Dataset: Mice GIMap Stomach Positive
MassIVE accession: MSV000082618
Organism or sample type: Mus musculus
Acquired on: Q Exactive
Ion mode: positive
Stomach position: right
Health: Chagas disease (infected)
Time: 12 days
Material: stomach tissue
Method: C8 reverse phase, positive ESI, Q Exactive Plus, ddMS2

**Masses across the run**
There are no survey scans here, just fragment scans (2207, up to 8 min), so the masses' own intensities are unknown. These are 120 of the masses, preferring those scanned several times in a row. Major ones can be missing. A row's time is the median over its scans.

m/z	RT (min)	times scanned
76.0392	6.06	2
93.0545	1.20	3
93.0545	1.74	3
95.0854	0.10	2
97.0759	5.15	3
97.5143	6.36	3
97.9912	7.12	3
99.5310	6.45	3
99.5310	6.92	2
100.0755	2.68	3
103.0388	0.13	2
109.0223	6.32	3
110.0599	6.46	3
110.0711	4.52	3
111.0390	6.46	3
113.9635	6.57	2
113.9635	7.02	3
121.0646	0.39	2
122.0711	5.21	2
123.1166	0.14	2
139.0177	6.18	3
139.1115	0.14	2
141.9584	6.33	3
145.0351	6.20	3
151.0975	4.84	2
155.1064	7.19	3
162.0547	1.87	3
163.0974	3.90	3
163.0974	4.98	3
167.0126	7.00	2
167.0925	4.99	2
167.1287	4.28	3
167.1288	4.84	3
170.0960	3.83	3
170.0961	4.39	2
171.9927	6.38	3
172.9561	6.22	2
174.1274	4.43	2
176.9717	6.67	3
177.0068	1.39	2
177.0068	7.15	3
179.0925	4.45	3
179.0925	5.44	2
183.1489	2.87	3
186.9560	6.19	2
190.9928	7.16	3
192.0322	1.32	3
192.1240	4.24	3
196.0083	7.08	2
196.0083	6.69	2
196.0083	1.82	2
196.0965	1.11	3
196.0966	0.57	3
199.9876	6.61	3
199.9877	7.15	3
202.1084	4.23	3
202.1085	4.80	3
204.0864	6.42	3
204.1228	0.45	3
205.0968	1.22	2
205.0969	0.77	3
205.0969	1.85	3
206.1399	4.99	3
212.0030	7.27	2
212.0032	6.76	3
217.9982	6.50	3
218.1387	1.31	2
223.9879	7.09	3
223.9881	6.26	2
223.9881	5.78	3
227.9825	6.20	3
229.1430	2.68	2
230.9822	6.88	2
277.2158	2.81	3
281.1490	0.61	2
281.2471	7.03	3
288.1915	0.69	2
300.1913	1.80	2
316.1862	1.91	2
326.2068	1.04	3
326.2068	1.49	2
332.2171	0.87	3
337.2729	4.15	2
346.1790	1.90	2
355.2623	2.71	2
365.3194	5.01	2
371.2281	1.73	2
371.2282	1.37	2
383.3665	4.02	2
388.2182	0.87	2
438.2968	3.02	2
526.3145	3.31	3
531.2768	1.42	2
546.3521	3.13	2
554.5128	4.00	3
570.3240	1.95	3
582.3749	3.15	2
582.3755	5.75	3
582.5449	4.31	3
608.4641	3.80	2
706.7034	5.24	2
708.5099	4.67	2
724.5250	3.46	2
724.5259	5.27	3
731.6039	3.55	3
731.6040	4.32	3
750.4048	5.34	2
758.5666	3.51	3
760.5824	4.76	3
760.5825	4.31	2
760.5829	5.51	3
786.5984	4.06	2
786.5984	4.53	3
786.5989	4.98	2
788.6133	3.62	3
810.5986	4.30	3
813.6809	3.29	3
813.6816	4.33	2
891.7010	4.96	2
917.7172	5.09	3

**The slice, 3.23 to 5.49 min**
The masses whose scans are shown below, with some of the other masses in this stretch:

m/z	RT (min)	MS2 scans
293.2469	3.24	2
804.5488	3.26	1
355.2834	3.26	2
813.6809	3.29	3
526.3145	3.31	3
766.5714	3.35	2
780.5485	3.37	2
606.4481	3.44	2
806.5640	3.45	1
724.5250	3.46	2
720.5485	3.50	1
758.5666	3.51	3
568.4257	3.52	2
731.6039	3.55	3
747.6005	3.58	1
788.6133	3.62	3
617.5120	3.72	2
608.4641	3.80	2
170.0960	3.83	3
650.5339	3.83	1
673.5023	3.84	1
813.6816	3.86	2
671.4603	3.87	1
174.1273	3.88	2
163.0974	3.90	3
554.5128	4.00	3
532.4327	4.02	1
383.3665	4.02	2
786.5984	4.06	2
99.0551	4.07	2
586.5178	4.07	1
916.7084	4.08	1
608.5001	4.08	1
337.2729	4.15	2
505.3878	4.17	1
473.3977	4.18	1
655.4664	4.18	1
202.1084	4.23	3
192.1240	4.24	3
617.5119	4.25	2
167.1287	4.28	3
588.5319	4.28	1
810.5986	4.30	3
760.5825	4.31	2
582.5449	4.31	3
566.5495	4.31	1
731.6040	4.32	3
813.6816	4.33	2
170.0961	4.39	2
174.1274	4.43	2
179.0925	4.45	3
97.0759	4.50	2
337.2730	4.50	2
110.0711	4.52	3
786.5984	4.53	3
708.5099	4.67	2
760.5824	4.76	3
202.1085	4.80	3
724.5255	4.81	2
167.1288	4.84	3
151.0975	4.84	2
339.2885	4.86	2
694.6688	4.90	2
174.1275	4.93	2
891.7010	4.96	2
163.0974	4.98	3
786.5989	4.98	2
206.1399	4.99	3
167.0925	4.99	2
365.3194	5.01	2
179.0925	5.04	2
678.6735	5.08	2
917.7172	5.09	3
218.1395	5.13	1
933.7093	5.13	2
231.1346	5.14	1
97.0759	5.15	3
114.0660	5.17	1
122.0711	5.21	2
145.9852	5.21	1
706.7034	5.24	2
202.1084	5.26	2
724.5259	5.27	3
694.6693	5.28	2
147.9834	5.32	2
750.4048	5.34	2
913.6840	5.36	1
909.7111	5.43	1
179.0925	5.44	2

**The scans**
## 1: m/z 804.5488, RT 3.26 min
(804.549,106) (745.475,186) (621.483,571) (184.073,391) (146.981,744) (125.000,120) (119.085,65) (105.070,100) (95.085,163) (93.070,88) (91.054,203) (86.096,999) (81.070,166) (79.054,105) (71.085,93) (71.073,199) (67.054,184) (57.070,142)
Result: Likely formula C44H80NO8P ([M+Na]+, ion C44H80NNaO8P+). Class: Glycerophospholipids.
Annotated peaks: 57.070: C4H9+; 67.054: C5H7+; 71.085: C5H11+; 79.054: C6H7+; 81.070: C6H9+; 86.096: C5H12N+; 91.054: C7H7+; 93.070: C7H9+; 95.085: C7H11+; 105.070: C8H9+; 119.085: C9H11+; 146.981: C2H5NaO4P+; 745.475: C41H71NaO8P+ (loss of C3H9N); 804.549: C44H80NNaO8P+ (precursor)

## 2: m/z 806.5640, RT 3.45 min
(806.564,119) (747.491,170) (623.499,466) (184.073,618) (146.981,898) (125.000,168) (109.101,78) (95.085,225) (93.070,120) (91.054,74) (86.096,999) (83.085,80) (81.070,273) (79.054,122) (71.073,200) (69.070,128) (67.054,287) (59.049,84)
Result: Likely formula C44H82NO8P ([M+Na]+, ion C44H82NNaO8P+).
Annotated peaks: 59.049: C3H7O+; 67.054: C5H7+; 69.070: C5H9+; 79.054: C6H7+; 81.070: C6H9+; 83.085: C6H11+; 86.096: C5H12N+; 91.054: C7H7+; 93.070: C7H9+; 95.085: C7H11+; 109.101: C8H13+; 146.981: C2H5NaO4P+; 747.491: C41H73NaO8P+ (loss of C3H9N); 806.564: C44H82NNaO8P+ (precursor)

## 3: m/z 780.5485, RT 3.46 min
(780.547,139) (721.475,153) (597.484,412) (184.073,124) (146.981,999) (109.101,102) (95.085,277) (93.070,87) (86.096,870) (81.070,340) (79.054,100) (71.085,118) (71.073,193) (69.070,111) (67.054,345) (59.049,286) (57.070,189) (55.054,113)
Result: Likely formula C42H80NO8P ([M+Na]+, ion C42H80NNaO8P+). Class: Glycerophospholipids.
Annotated peaks: 55.054: C4H7+; 57.070: C4H9+; 59.049: C3H7O+; 67.054: C5H7+; 69.070: C5H9+; 71.085: C5H11+; 79.054: C6H7+; 81.070: C6H9+; 86.096: C5H12N+; 93.070: C7H9+; 95.085: C7H11+; 109.101: C8H13+; 146.981: C2H5NaO4P+; 721.475: C39H71NaO8P+ (loss of C3H9N); 780.547: C42H80NNaO8P+ (precursor)

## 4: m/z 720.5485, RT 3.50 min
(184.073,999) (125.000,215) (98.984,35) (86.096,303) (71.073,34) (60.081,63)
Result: Low-mass fragments fit 86.096 C5H12N+, 60.081 C3H10N+.

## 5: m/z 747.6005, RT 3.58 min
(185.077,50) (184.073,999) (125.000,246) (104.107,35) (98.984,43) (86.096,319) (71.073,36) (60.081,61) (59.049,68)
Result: Ranked ion formulas (unconfirmed): C41H84N2O7P+ 0.58. If right, neutral C41H83N2O7P, [M+H]+. Assuming C41H84N2O7P+: fragment formulas: 184.073 C5H15NO4P+, 125.000 C2H6O4P+, 98.984 H4O4P+, 86.096 C5H12N+, 60.081 C3H10N+, 59.049 C3H7O+.

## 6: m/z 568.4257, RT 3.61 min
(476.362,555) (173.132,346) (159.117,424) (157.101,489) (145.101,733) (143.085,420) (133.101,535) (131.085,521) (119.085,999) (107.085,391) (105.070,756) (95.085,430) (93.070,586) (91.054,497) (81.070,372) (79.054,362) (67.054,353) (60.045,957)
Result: Ranked ion formulas (unconfirmed): C38H54N3O+ 0.11. Low-mass fragments fit 173.132 C13H17+, 159.117 C12H15+, 157.101 C12H13+, 145.101 C11H13+, 143.085 C11H11+, 133.101 C10H13+, 131.085 C10H11+, 119.085 C9H11+, 107.085 C8H11+, 105.070 C8H9+, 95.085 C7H11+, 93.070 C7H9+, 91.054 C7H7+, 81.070 C6H9+, 79.054 C6H7+, 67.054 C5H7+, 60.045 C2H6NO+.

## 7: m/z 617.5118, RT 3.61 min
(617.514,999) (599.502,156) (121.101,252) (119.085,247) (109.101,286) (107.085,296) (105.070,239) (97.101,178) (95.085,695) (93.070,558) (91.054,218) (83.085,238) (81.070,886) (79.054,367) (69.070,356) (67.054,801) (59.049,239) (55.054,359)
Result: Ion formula probably C39H69O5+.
Annotated peaks: 55.054: C4H7+; 59.049: C3H7O+; 67.054: C5H7+; 69.070: C5H9+; 79.054: C6H7+; 81.070: C6H9+; 83.085: C6H11+; 91.054: C7H7+; 93.070: C7H9+; 95.085: C7H11+; 97.101: C7H13+; 105.070: C8H9+; 107.085: C8H11+; 109.101: C8H13+; 119.085: C9H11+; 121.101: C9H13+; 599.502: C39H67O4+ (loss of H2O); 617.514: C39H69O5+ (precursor)

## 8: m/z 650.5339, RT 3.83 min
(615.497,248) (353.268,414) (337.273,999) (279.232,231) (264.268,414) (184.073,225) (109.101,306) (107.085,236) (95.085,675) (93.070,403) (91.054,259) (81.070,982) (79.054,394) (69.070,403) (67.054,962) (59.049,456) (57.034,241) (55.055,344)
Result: Composition C39H72NO6+; not identified further. Class: Glycerolipids.
Annotated peaks: 55.055: C4H7+; 57.034: C3H5O+; 59.049: C3H7O+; 67.054: C5H7+; 69.070: C5H9+; 79.054: C6H7+; 81.070: C6H9+; 91.054: C7H7+; 93.070: C7H9+; 95.085: C7H11+; 107.085: C8H11+; 109.101: C8H13+; 264.268: C18H34N+; 279.232: C18H31O2+; 337.273: C21H37O3+; 353.268: C21H37O4+; 615.497: C39H67O5+ (loss of H2O + NH3)

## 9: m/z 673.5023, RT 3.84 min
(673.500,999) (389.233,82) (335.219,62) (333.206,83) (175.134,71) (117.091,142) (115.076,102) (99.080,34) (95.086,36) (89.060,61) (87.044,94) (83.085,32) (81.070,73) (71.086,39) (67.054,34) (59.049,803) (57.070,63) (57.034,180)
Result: Ion formula probably C41H69O7+.
Annotated peaks: 57.034: C3H5O+; 57.070: C4H9+; 59.049: C3H7O+; 67.054: C5H7+; 71.086: C5H11+; 81.070: C6H9+; 87.044: C4H7O2+; 95.086: C7H11+; 99.080: C6H11O+; 115.076: C6H11O2+; 117.091: C6H13O2+; 333.206: C20H29O4+; 389.233: C23H33O5+; 673.500: C41H69O7+ (precursor)

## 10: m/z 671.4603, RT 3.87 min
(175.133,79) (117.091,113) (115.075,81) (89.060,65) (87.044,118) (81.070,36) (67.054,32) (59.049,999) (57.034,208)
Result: Ranked ion formulas (unconfirmed): C32H68N2O10P+ 0.15. Low-mass fragments fit 117.091 C6H13O2+, 115.075 C6H11O2+, 89.060 C4H9O2+, 87.044 C4H7O2+, 59.049 C3H7O+, 57.034 C3H5O+.

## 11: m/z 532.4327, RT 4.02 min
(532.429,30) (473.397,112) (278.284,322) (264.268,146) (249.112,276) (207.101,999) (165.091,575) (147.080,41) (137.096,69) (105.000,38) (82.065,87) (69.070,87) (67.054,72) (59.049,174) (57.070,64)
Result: Low-mass fragments fit 137.096 C9H13O+, 82.065 C5H8N+, 69.070 C5H9+, 67.054 C5H7+, 59.049 C3H7O+, 57.070 C4H9+.

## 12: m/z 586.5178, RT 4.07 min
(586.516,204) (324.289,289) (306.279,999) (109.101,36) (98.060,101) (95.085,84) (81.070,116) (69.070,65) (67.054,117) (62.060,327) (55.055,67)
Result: Composition C38H68NO3+; not identified further.
Annotated peaks: 55.055: C4H7+; 62.060: C2H8NO+; 67.054: C5H7+; 69.070: C5H9+; 81.070: C6H9+; 95.085: C7H11+; 98.060: C5H8NO+; 306.279: C20H36NO+; 324.289: C20H38NO2+; 586.516: C38H68NO3+ (precursor)

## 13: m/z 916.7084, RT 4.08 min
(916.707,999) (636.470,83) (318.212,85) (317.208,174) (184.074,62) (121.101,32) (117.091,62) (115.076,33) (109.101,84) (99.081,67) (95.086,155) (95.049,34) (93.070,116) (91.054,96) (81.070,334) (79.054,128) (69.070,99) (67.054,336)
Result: Ion formula probably C57H96NaO7+.

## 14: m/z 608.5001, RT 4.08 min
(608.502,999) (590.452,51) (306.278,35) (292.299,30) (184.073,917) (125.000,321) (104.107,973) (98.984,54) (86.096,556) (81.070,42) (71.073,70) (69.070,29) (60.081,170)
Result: [M+H]+ of LPC O-25:0, C33H70NO6P.
Annotated peaks: 60.081: C3H10N+; 81.070: C6H9+; 86.096: C5H12N+; 98.984: H4O4P+; 104.107: C5H14NO+; 125.000: C2H6O4P+; 184.073: C5H15NO4P+; 608.502: C33H71NO6P+ (precursor)

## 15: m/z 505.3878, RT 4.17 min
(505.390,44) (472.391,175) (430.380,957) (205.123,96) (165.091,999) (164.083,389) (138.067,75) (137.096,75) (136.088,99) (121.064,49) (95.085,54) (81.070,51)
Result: Ion formula probably C31H53O5+.
Annotated peaks: 81.070: C6H9+; 95.085: C7H11+; 121.064: C8H9O+; 137.096: C9H13O+; 164.083: C10H12O2+•; 165.091: C10H13O2+; 205.123: C13H17O2+; 430.380: C29H50O2+•; 505.390: C31H53O5+ (precursor)

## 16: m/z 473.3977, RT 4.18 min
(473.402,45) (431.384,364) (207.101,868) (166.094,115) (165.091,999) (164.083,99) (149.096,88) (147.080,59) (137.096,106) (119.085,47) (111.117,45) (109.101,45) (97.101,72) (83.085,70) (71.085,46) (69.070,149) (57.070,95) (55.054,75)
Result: Neutral formula C31H52O3 ([M+H]+); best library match alpha-TOCHOPHERYL ACETATE, SMILES CC(=O)Oc1c(C)c(C)c2c(c1C)CCC(C)(CCCC(C)CCCC(C)CCCC(C)C)O2. Chain, branch and double-bond positions are not determined.
Annotated peaks: 55.054: C4H7+; 57.070: C4H9+; 69.070: C5H9+; 71.085: C5H11+; 83.085: C6H11+; 97.101: C7H13+; 109.101: C8H13+; 111.117: C8H15+; 119.085: C9H11+; 137.096: C9H13O+; 147.080: C10H11O+; 149.096: C10H13O+; 165.091: C10H13O2+; 207.101: C12H15O3+; 473.402: C31H53O3+ (precursor)

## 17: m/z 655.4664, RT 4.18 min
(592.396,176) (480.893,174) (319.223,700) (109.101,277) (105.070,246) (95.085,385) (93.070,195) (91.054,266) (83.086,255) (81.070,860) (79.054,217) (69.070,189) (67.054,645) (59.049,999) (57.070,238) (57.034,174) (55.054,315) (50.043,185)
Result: Ranked ion formulas (unconfirmed): C39H63N2O6+ 0.53. Assuming C39H63N2O6+: assigned product ions: 319.223 C15H31N2O5+, 109.101 C8H13+, 105.070 C8H9+, 95.085 C7H11+, 93.070 C7H9+, 91.054 C7H7+, 83.086 C6H11+, 81.070 C6H9+, 79.054 C6H7+, 69.070 C5H9+, 67.054 C5H7+, 59.049 C3H7O+, 57.070 C4H9+, 57.034 C3H5O+, 55.054 C4H7+.

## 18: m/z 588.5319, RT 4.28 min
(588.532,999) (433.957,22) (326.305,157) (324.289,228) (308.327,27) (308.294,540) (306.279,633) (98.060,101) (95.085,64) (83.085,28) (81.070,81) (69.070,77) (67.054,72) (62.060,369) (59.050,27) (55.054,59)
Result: Likely formula C38H69NO3 ([M+H]+, ion C38H70NO3+). Class: Fatty Acyls.
Possible structures for C38H69NO3 [M+H]+ (probability): CCCCCC=CCC=CCCCCCCCC(=O)NCCOC(=O)CCCCCCCC=CCCCCCCCC (in silico): 0.19; something else: 0.81
Annotated peaks: 55.054: C4H7+; 59.050: C3H7O+; 62.060: C2H8NO+; 67.054: C5H7+; 69.070: C5H9+; 81.070: C6H9+; 83.085: C6H11+; 95.085: C7H11+; 98.060: C5H8NO+; 306.279: C20H36NO+; 308.294: C20H38NO+; 324.289: C20H38NO2+; 326.305: C20H40NO2+; 588.532: C38H70NO3+ (precursor)

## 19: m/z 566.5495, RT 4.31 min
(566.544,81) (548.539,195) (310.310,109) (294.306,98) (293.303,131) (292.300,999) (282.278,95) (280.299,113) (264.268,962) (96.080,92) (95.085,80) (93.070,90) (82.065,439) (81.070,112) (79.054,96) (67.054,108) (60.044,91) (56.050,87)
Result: Lipid: Cer 36:1;O2 (C36H71NO3, [M+H]+). Only the total of carbons and double bonds is known.
Annotated peaks: 56.050: C3H6N+; 60.044: C2H6NO+; 67.054: C5H7+; 79.054: C6H7+; 81.070: C6H9+; 82.065: C5H8N+; 93.070: C7H9+; 95.085: C7H11+; 96.080: C6H10N+; 264.268: C18H34N+; 280.299: C19H38N+; 282.278: C18H36NO+; 292.300: C20H38N+; 310.310: C20H40NO+; 548.539: C36H70NO2+ (loss of H2O); 566.544: C36H72NO3+ (precursor)

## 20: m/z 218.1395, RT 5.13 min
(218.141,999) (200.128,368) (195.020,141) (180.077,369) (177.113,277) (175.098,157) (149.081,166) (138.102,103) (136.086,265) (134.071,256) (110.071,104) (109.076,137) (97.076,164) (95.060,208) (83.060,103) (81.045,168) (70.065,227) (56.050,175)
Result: Composition C11H16N5+; not identified further. A better scan would help confirm this.
Annotated peaks: 56.050: C3H6N+; 70.065: C4H8N+; 81.045: C4H5N2+; 83.060: C4H7N2+; 95.060: C5H7N2+; 97.076: C5H9N2+; 109.076: C6H9N2+; 110.071: C5H8N3+; 134.071: C7H8N3+ (loss of C4H8N2); 136.086: C7H10N3+ (loss of C4H6N2); 138.102: C7H12N3+ (loss of C4H4N2); 149.081: C7H9N4+ (loss of C4H7N); 175.098: C9H11N4+ (loss of C2H5N); 218.141: C11H16N5+ (precursor)

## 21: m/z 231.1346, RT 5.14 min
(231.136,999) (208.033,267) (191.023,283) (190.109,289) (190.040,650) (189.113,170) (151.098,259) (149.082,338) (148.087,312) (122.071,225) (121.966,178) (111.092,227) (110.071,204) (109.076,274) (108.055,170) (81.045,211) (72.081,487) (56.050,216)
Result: Ion formula probably C11H15N6+. Another ion of the same compound would help confirm this.
Annotated peaks: 56.050: C3H6N+; 72.081: C4H10N+; 81.045: C4H5N2+; 108.055: C5H6N3+; 109.076: C6H9N2+; 110.071: C5H8N3+; 111.092: C6H11N2+; 122.071: C6H8N3+; 148.087: C8H10N3+ (loss of C3H5N3); 149.082: C7H9N4+ (loss of C4H6N2); 151.098: C7H11N4+ (loss of C4H4N2); 189.113: C10H13N4+ (loss of CH2N2); 190.109: C9H12N5+ (loss of C2H3N); 231.136: C11H15N6+ (precursor)

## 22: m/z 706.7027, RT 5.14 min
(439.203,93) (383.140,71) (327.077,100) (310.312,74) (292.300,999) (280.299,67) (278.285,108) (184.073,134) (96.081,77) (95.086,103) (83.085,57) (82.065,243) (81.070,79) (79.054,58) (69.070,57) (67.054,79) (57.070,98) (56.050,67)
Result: A weak lead: Cer 46:1;O2, C46H91NO3, [M+H]+.
Annotated peaks: 56.050: C3H6N+; 57.070: C4H9+; 67.054: C5H7+; 69.070: C5H9+; 79.054: C6H7+; 81.070: C6H9+; 82.065: C5H8N+; 83.085: C6H11+; 95.086: C7H11+; 96.081: C6H10N+; 278.285: C19H36N+; 280.299: C19H38N+; 292.300: C20H38N+

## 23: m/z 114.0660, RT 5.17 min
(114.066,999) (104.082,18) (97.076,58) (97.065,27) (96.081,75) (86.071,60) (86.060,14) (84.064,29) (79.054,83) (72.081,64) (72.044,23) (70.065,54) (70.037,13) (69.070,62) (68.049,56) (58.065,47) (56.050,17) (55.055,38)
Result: Composition C4H8N3O+; not identified further.

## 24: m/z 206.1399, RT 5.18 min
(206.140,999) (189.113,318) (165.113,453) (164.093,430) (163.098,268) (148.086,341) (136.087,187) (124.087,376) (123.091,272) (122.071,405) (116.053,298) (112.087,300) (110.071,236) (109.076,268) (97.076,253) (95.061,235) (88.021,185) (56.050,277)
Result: Ion formula probably C10H16N5+.
Annotated peaks: 56.050: C3H6N+; 95.061: C5H7N2+; 97.076: C5H9N2+; 109.076: C6H9N2+ (loss of C4H7N3); 110.071: C5H8N3+ (loss of C5H8N2); 112.087: C5H10N3+ (loss of C5H6N2); 122.071: C6H8N3+ (loss of C4H8N2); 123.091: C7H11N2+ (loss of C3H5N3); 124.087: C6H10N3+ (loss of C4H6N2); 136.087: C7H10N3+ (loss of C3H6N2); 148.086: C8H10N3+ (loss of C2H6N2); 163.098: C8H11N4+ (loss of C2H5N); 164.093: C7H10N5+ (loss of C3H6); 165.113: C8H13N4+ (loss of C2H3N); 189.113: C10H13N4+ (loss of NH3); 206.140: C10H16N5+ (precursor)

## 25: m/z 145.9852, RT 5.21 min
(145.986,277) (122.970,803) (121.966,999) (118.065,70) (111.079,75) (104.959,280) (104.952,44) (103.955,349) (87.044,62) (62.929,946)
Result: Likely inorganic or metal-containing ion.

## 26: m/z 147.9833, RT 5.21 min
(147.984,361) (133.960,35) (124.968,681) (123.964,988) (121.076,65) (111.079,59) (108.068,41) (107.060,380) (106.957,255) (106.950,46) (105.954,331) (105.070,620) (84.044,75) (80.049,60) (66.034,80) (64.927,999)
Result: Likely inorganic or metal-containing ion.

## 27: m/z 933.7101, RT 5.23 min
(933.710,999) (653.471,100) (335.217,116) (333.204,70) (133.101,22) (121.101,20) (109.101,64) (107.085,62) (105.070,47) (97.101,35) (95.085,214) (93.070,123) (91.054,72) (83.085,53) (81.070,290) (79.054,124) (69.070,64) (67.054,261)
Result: Ion formula probably C57H98NaO8+.
Annotated peaks: 67.054: C5H7+; 69.070: C5H9+; 79.054: C6H7+; 81.070: C6H9+; 83.085: C6H11+; 91.054: C7H7+; 93.070: C7H9+; 95.085: C7H11+; 97.101: C7H13+; 105.070: C8H9+; 107.085: C8H11+; 109.101: C8H13+; 121.101: C9H13+; 133.101: C10H13+; 333.204: C18H30NaO4+; 933.710: C57H98NaO8+ (precursor)

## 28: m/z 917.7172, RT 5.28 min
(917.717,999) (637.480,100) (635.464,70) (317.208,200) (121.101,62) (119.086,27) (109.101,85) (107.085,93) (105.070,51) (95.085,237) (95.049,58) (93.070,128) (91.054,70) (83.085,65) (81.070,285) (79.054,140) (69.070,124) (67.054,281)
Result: Ion formula probably C57H98NaO7+.
Annotated peaks: 67.054: C5H7+; 69.070: C5H9+; 79.054: C6H7+; 81.070: C6H9+; 83.085: C6H11+; 91.054: C7H7+; 93.070: C7H9+; 95.049: C6H7O+; 95.085: C7H11+; 105.070: C8H9+; 107.085: C8H11+; 109.101: C8H13+; 119.086: C9H11+; 121.101: C9H13+; 317.208: C18H30NaO3+; 917.717: C57H98NaO7+ (precursor)

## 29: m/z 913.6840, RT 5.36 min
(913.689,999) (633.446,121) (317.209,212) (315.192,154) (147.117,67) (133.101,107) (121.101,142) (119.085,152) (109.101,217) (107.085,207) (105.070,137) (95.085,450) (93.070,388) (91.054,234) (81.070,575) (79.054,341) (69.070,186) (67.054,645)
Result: Ion formula probably C57H94NaO7+.
Annotated peaks: 67.054: C5H7+; 69.070: C5H9+; 79.054: C6H7+; 81.070: C6H9+; 91.054: C7H7+; 93.070: C7H9+; 95.085: C7H11+; 105.070: C8H9+; 107.085: C8H11+; 109.101: C8H13+; 119.085: C9H11+; 121.101: C9H13+; 133.101: C10H13+; 147.117: C11H15+; 315.192: C18H28NaO3+; 317.209: C18H30NaO3+; 633.446: C39H62NaO5+; 913.689: C57H94NaO7+ (precursor)

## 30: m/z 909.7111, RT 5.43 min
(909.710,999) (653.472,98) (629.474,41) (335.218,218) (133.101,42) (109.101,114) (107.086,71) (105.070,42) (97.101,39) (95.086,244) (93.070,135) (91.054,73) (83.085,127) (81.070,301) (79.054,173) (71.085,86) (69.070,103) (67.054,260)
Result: Low-mass fragments fit 133.101 C10H13+, 109.101 C8H13+, 107.086 C8H11+, 105.070 C8H9+, 97.101 C7H13+, 95.086 C7H11+, 93.070 C7H9+, 91.054 C7H7+, 83.085 C6H11+, 81.070 C6H9+, 79.054 C6H7+, 71.085 C5H11+, 69.070 C5H9+, 67.054 C5H7+.

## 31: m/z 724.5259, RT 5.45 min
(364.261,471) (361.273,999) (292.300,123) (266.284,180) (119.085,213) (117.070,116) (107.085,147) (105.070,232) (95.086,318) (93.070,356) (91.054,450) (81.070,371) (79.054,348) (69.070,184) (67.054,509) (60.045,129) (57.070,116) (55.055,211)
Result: [M+H]+ of PE O-36:5, C41H74NO7P.
Annotated peaks: 55.055: C4H7+; 57.070: C4H9+; 60.045: C2H6NO+; 67.054: C5H7+; 69.070: C5H9+; 79.054: C6H7+; 81.070: C6H9+; 91.054: C7H7+; 93.070: C7H9+; 95.086: C7H11+; 105.070: C8H9+; 107.085: C8H11+; 117.070: C9H9+; 119.085: C9H11+; 266.284: C18H36N+; 292.300: C20H38N+; 361.273: C23H37O3+; 364.261: C18H39NO4P+

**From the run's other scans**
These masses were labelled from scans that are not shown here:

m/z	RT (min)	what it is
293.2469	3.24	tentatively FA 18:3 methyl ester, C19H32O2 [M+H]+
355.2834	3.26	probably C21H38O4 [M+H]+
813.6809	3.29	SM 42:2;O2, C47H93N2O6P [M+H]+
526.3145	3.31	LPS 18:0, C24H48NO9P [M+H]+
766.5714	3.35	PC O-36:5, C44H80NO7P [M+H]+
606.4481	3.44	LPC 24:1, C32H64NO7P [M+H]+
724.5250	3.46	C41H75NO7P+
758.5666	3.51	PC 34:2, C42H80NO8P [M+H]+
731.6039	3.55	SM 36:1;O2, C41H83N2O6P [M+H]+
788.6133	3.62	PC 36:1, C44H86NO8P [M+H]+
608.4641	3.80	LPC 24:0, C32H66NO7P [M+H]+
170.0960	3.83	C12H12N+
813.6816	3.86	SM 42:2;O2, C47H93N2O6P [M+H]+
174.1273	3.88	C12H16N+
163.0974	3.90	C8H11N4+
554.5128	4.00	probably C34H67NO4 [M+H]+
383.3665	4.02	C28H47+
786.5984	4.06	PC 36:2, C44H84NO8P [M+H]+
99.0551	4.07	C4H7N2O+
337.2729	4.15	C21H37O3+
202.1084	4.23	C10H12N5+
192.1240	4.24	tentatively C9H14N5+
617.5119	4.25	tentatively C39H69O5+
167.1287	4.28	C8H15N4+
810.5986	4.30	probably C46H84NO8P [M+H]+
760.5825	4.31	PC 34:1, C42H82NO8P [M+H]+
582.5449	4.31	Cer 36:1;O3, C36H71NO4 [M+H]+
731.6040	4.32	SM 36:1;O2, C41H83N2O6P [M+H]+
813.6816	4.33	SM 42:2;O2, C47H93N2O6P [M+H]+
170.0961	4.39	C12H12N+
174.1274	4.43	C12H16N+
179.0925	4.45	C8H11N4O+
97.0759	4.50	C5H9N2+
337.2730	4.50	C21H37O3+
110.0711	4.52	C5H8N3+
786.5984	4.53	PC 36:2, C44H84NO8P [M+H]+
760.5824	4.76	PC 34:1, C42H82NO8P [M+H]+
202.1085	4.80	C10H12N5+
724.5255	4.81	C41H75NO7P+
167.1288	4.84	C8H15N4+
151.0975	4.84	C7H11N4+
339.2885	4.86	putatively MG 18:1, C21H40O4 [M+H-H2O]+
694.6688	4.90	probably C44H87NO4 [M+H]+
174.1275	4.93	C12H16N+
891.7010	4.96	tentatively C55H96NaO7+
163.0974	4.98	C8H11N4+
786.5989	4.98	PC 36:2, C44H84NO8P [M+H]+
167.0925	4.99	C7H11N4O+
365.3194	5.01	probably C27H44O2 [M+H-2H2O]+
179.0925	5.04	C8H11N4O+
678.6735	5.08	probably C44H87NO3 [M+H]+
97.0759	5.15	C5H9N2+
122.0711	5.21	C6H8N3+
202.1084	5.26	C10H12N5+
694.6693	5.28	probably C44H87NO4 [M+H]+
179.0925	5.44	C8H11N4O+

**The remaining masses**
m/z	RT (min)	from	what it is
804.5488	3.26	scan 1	probably C44H80NO8P [M+Na]+
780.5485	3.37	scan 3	probably C42H80NO8P [M+Na]+
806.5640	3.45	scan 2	probably C44H82NO8P [M+Na]+
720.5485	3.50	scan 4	no label
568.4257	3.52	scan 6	no label
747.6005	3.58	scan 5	no label
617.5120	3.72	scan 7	tentatively C39H69O5+
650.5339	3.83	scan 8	C39H72NO6+
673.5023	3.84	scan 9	tentatively C41H69O7+
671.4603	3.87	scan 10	no label
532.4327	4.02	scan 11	no label
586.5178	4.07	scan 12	C38H68NO3+
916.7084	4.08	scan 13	perhaps an isotope peak of C57H96NaO7+
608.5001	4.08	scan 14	LPC O-25:0, C33H70NO6P [M+H]+
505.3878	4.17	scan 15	tentatively C31H53O5+
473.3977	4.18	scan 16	putatively alpha-TOCHOPHERYL ACETATE or an isomer, C31H52O3 [M+H]+
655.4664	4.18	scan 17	no label
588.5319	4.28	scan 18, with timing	probably C38H69NO3 [M+H]+, though it may just be [M+Na]+ of the molecule that gives 566.5495 (Cer 36:1;O2)
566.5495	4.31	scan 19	Cer 36:1;O2, C36H71NO3 [M+H]+
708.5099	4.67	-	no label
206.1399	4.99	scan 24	tentatively C10H16N5+
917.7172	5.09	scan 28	tentatively C57H98NaO7+
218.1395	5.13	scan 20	probably C11H16N5+
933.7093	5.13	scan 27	tentatively C57H98NaO8+
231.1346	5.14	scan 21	tentatively C11H15N6+
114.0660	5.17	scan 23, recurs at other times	probably C4H8N3O+ (perhaps background, or a peak's tail)
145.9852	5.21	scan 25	probably an inorganic or metal-containing ion
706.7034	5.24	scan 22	tentatively Cer 46:1;O2, C46H91NO3 [M+H]+
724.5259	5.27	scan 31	PE O-36:5, C41H74NO7P [M+H]+
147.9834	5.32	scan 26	probably an inorganic or metal-containing ion
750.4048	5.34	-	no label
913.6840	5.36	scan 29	tentatively C57H94NaO7+
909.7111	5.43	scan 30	no label